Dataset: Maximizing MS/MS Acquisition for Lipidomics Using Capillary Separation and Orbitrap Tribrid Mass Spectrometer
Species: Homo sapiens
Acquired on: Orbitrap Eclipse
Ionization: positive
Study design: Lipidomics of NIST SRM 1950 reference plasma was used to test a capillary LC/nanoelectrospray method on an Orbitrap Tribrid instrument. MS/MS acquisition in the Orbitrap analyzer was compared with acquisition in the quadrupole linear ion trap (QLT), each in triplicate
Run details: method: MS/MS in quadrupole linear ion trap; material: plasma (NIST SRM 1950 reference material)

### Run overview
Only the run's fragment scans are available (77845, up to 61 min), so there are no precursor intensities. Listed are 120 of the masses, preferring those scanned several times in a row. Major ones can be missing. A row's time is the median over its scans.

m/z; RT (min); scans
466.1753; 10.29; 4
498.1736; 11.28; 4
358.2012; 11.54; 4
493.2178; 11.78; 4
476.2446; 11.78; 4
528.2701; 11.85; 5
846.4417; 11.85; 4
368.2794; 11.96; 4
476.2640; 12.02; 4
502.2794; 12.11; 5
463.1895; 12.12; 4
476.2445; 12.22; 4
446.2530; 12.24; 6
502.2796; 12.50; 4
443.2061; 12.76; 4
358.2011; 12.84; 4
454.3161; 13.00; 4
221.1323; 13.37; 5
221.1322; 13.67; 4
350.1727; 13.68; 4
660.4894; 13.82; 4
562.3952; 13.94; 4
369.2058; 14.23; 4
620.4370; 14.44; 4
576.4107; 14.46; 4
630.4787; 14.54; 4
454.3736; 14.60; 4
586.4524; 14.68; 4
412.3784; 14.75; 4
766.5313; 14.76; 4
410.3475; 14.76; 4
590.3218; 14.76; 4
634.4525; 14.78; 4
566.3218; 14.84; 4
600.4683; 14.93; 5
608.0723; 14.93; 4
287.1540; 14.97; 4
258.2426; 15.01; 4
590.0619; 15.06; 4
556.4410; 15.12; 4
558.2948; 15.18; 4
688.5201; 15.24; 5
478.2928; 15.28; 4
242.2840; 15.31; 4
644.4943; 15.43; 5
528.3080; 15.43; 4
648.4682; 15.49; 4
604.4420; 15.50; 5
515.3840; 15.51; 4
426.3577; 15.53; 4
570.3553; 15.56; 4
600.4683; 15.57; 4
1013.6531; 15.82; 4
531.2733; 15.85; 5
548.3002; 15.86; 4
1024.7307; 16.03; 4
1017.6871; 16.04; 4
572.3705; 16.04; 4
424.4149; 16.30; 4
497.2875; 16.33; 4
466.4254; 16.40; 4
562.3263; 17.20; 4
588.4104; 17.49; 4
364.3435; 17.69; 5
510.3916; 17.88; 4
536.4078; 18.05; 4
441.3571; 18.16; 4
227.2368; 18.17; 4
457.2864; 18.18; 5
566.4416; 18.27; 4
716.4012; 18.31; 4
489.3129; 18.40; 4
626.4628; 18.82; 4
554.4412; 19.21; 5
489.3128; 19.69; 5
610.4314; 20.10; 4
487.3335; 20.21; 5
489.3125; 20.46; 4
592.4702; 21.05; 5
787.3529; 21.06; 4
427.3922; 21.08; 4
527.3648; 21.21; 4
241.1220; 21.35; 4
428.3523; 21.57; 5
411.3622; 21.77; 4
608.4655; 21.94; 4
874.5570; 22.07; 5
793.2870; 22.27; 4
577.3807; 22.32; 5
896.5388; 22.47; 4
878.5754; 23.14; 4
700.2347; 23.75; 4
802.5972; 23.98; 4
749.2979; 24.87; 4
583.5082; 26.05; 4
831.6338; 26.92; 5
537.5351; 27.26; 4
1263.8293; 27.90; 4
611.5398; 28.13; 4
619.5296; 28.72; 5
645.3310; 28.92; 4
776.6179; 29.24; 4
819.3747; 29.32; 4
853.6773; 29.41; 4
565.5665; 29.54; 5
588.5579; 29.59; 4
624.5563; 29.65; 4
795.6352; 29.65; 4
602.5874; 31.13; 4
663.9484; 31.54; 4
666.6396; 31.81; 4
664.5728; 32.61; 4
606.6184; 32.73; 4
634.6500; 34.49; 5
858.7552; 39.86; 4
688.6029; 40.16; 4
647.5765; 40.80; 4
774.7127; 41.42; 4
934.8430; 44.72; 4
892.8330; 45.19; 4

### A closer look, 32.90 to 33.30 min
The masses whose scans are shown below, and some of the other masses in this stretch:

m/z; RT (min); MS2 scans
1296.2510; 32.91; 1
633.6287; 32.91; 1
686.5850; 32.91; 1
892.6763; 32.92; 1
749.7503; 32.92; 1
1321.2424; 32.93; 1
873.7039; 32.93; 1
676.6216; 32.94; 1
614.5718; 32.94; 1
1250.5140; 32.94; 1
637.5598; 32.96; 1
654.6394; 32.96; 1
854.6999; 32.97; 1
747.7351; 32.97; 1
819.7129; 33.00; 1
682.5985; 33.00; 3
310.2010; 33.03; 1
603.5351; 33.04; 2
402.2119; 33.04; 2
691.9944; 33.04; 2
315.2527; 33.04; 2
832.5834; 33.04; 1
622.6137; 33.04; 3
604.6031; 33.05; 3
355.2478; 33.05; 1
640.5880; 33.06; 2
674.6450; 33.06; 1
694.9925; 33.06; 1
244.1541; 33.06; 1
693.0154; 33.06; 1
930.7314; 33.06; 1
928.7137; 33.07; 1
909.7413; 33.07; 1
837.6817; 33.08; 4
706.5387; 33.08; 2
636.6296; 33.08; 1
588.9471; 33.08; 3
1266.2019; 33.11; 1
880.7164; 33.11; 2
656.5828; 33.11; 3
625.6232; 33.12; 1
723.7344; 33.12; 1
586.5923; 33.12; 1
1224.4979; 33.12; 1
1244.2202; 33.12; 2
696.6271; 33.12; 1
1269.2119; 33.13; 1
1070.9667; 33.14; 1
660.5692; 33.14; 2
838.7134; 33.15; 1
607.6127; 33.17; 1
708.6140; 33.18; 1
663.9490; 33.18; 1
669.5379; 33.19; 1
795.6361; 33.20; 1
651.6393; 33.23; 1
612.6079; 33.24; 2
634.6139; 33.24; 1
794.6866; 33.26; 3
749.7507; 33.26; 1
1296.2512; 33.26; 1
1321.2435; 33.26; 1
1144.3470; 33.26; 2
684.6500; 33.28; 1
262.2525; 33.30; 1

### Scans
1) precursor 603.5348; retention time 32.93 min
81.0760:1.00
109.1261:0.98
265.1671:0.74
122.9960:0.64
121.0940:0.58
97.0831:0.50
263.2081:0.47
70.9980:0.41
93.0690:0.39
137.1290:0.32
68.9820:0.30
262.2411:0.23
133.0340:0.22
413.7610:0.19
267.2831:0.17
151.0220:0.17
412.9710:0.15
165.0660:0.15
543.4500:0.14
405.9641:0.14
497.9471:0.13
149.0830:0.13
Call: Ion formula probably C39H71O4+.

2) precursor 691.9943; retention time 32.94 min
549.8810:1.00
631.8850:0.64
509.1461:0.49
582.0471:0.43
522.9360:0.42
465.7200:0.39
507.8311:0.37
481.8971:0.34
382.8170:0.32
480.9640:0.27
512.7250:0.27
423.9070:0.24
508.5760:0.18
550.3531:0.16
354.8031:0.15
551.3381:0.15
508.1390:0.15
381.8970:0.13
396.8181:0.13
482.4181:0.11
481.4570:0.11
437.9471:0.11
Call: Likely inorganic or metal-containing ion. (p = 0.65)

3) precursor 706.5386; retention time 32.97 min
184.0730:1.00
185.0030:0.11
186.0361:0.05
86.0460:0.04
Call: Fragments are those of a phosphatidylcholine. Mass fits PC 30:0, C38H76NO8P, as [M+H]+.
Assigned peaks: m/z 184.0730 C5H15NO4P+

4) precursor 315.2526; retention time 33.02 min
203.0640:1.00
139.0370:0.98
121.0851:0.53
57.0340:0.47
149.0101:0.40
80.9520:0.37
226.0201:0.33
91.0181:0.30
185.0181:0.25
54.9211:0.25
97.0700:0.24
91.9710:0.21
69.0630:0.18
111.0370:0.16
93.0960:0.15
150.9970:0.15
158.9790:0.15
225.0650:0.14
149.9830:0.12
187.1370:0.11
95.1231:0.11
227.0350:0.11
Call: Ion formula probably C18H35O4+. Some main peaks are unassigned, so the spectrum may be mixed.

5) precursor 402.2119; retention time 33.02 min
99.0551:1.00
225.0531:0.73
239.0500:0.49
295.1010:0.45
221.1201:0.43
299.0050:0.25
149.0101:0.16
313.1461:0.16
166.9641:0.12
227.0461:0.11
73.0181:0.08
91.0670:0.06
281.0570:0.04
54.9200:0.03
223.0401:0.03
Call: Likely siloxane background ion. A better scan would help confirm this. (p = 0.93)

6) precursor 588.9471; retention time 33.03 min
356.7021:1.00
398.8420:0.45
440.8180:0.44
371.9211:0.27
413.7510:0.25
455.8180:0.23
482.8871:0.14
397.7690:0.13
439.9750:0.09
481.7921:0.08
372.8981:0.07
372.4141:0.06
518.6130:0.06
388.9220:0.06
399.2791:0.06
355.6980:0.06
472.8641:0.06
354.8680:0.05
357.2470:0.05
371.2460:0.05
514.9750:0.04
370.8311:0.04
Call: Likely inorganic or metal-containing ion. (p = 0.65)

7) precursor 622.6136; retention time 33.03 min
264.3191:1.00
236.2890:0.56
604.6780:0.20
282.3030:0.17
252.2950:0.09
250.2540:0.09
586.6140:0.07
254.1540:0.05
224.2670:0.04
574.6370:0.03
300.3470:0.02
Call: Ion formula probably C40H80NO3+. Some main peaks are unassigned, so the spectrum may be mixed.

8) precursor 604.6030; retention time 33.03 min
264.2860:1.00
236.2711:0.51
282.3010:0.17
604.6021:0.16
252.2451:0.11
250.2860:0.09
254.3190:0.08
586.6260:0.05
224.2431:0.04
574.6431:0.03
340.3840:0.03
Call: Ion formula probably C40H78NO2+. Another ion of the same compound would help confirm this. Some main peaks are unassigned, so the spectrum may be mixed.

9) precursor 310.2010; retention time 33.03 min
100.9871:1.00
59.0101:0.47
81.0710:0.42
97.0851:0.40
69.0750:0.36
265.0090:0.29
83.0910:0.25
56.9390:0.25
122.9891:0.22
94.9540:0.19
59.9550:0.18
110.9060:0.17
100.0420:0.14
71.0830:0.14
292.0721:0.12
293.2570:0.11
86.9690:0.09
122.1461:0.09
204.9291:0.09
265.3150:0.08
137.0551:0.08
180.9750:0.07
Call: Ion formula probably C17H28NO4+.

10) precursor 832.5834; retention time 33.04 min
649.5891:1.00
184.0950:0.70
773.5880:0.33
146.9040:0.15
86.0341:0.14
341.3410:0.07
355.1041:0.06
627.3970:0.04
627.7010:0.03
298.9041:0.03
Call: Composition C46H84NNaO8P+; not identified further. A better scan would help confirm this.

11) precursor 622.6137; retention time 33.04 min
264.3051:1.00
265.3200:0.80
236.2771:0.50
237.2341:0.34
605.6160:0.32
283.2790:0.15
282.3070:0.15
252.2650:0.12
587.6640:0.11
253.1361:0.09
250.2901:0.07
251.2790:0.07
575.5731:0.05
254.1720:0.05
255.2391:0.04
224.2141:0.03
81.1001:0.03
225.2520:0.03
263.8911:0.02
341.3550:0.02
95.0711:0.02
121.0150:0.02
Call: Ion formula probably C40H80NO3+. A better scan would help confirm this. Some main peaks are unassigned, so the spectrum may be mixed.

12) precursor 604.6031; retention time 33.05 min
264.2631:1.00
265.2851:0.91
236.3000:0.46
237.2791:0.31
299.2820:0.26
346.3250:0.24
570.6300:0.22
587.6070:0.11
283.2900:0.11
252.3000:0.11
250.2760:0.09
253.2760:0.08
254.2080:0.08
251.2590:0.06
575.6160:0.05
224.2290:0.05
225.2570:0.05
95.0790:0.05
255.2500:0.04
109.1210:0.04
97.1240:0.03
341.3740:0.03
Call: Ion formula probably C40H78NO2+. Some main peaks are unassigned, so the spectrum may be mixed.

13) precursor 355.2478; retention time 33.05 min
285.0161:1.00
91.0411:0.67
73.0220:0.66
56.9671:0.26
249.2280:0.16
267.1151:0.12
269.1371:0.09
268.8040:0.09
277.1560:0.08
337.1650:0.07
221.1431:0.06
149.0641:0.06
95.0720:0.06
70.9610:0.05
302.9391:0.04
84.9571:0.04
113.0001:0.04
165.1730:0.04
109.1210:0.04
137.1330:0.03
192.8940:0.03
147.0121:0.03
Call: Likely siloxane background ion. A better scan would help confirm this. (p = 0.93)

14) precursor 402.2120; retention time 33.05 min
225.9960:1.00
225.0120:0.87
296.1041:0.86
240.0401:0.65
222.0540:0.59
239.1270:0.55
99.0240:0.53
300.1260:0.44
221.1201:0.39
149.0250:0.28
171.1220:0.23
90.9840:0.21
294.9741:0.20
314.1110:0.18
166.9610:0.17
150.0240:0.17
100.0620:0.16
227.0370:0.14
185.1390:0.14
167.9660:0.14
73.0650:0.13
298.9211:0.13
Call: Likely siloxane background ion. A better scan would help confirm this. (p = 0.93)

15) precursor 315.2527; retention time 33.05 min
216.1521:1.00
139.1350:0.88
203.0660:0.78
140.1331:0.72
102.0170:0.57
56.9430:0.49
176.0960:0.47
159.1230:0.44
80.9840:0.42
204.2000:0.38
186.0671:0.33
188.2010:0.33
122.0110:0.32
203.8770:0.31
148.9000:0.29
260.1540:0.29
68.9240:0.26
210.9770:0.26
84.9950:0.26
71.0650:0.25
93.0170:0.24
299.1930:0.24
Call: Composition C18H35O4+; not identified further. A better scan would help confirm this. Some main peaks are unassigned, so the spectrum may be mixed.

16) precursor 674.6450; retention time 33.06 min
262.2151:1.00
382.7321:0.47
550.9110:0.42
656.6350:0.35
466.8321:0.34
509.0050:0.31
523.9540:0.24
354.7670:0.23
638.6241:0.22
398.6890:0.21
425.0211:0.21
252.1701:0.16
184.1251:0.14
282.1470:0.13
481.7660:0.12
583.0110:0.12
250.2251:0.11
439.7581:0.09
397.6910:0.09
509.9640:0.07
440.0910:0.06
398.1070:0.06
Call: Ion formula probably C44H84NO3+. Some main peaks are unassigned, so the spectrum may be mixed.

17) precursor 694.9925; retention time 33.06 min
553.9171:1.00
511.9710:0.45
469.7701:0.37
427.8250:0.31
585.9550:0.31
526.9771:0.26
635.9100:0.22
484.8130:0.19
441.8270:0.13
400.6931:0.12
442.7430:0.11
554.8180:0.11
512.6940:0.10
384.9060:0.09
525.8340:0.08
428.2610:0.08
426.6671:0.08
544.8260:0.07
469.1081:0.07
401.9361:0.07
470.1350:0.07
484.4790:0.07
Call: Likely inorganic or metal-containing ion. (p = 0.65)

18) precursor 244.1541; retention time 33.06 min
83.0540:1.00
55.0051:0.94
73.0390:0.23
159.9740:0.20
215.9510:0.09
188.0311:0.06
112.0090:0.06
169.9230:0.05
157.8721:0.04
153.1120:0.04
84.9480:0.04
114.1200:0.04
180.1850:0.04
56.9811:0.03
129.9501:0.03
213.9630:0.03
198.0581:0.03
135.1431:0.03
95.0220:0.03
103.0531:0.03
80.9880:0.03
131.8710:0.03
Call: Ion formula probably C12H22NO4+. Some main peaks are unassigned, so the spectrum may be mixed.

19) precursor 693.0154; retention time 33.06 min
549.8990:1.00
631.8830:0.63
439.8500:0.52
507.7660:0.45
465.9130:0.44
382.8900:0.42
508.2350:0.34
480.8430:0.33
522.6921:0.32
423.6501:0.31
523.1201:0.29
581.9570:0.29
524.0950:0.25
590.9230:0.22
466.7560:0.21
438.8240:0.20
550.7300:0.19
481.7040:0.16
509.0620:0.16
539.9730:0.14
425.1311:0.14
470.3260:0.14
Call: Likely inorganic or metal-containing ion. (p = 0.65)

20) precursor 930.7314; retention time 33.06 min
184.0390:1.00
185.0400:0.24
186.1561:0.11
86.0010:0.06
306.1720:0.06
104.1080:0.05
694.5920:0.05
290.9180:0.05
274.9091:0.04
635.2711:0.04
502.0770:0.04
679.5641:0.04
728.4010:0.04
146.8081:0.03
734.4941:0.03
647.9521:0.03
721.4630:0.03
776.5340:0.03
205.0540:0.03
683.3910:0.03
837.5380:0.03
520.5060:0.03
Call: A weak lead: PC O-48:7, C56H100NO7P, [M+H]+. (p = 0.57).
Assigned peaks: m/z 184.0390 C11H6NO2+

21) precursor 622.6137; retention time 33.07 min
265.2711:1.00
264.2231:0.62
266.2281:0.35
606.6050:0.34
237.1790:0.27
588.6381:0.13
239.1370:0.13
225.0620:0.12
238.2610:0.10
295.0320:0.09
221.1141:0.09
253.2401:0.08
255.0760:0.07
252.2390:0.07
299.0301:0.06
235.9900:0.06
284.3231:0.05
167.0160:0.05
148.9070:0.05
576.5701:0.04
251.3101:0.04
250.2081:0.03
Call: Ion formula probably C40H80NO3+. Some main peaks are unassigned, so the spectrum may be mixed.

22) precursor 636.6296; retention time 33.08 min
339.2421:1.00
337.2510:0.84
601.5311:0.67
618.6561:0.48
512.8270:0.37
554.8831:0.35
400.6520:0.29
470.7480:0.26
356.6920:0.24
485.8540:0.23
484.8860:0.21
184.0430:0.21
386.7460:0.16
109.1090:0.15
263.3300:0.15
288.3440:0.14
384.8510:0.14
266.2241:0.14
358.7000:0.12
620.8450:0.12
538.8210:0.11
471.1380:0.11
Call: Formula: undetermined. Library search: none.

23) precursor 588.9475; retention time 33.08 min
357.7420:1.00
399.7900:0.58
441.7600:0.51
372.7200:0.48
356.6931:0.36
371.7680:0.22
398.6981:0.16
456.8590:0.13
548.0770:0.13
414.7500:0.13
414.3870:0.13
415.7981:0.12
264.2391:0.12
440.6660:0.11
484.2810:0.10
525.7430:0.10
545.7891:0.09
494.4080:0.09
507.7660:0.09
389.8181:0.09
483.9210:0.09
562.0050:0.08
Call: Likely inorganic or metal-containing ion. (p = 0.65)

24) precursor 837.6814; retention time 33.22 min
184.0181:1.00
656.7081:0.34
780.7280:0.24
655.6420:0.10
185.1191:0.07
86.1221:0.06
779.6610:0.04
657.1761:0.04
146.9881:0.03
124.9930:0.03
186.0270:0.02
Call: Composition C47H95N2NaO6P+; not identified further. A better scan would help confirm this.

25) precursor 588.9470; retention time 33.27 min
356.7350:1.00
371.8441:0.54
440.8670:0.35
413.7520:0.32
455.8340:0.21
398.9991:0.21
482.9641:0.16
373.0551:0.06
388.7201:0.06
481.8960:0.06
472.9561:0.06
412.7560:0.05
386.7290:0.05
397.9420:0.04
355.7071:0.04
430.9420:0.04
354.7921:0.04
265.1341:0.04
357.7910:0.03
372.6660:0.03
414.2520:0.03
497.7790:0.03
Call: Likely inorganic or metal-containing ion. (p = 0.65)

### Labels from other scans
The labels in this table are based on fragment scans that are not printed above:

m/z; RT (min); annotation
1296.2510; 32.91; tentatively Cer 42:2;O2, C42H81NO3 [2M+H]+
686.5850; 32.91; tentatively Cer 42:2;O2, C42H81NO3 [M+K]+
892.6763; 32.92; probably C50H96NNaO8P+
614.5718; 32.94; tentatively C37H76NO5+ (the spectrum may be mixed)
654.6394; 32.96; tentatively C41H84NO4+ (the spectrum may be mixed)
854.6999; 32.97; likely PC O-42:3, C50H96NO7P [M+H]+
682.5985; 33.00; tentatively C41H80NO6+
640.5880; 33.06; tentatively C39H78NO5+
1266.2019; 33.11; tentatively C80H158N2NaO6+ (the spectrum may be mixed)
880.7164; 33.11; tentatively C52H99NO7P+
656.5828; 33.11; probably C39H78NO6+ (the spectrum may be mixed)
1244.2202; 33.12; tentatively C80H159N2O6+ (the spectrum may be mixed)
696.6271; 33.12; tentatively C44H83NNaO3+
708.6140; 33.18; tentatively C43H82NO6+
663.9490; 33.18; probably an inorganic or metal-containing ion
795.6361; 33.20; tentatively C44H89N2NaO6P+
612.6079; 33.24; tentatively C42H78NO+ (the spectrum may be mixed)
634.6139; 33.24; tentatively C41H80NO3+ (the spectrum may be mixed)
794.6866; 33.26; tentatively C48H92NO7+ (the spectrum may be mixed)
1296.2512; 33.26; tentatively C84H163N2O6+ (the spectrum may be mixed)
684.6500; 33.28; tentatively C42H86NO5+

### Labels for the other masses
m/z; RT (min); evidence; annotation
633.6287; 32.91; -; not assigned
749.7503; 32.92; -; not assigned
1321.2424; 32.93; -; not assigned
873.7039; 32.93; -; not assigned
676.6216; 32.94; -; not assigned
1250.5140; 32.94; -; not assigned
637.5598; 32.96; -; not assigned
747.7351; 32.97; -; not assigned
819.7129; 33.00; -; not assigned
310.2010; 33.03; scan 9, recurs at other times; tentatively C17H28NO4+ (perhaps background, or a peak's tail)
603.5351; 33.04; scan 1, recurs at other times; tentatively C39H71O4+ (perhaps background, or a peak's tail)
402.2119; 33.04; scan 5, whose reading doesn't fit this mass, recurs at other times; not assigned (perhaps background, or a peak's tail)
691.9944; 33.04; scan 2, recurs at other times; probably an inorganic or metal-containing ion (perhaps background, or a peak's tail)
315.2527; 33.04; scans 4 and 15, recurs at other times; tentatively C18H35O4+ (the spectrum may be mixed) (perhaps background, or a peak's tail)
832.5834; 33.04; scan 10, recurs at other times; probably C46H84NNaO8P+ (perhaps background, or a peak's tail)
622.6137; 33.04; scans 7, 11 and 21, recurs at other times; tentatively C40H80NO3+ (the spectrum may be mixed) (perhaps background, or a peak's tail)
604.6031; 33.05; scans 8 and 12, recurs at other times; tentatively C40H78NO2+ (the spectrum may be mixed) (perhaps background, or a peak's tail)
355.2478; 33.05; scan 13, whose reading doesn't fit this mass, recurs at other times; not assigned (perhaps background, or a peak's tail)
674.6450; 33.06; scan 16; tentatively C44H84NO3+ (the spectrum may be mixed)
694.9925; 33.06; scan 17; probably an inorganic or metal-containing ion
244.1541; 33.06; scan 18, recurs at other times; tentatively C12H22NO4+ (the spectrum may be mixed) (perhaps background, or a peak's tail)
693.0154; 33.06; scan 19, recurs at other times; probably an inorganic or metal-containing ion (perhaps background, or a peak's tail)
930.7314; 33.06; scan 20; tentatively PC O-48:7, C56H100NO7P [M+H]+
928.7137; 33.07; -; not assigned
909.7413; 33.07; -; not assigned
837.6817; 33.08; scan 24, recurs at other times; probably C47H95N2NaO6P+ (perhaps background, or a peak's tail)
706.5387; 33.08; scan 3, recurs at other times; PC 30:0, C38H76NO8P [M+H]+ (perhaps background, or a peak's tail)
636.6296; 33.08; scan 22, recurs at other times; not assigned (perhaps background, or a peak's tail)
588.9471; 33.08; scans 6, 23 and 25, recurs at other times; probably an inorganic or metal-containing ion (perhaps background, or a peak's tail)
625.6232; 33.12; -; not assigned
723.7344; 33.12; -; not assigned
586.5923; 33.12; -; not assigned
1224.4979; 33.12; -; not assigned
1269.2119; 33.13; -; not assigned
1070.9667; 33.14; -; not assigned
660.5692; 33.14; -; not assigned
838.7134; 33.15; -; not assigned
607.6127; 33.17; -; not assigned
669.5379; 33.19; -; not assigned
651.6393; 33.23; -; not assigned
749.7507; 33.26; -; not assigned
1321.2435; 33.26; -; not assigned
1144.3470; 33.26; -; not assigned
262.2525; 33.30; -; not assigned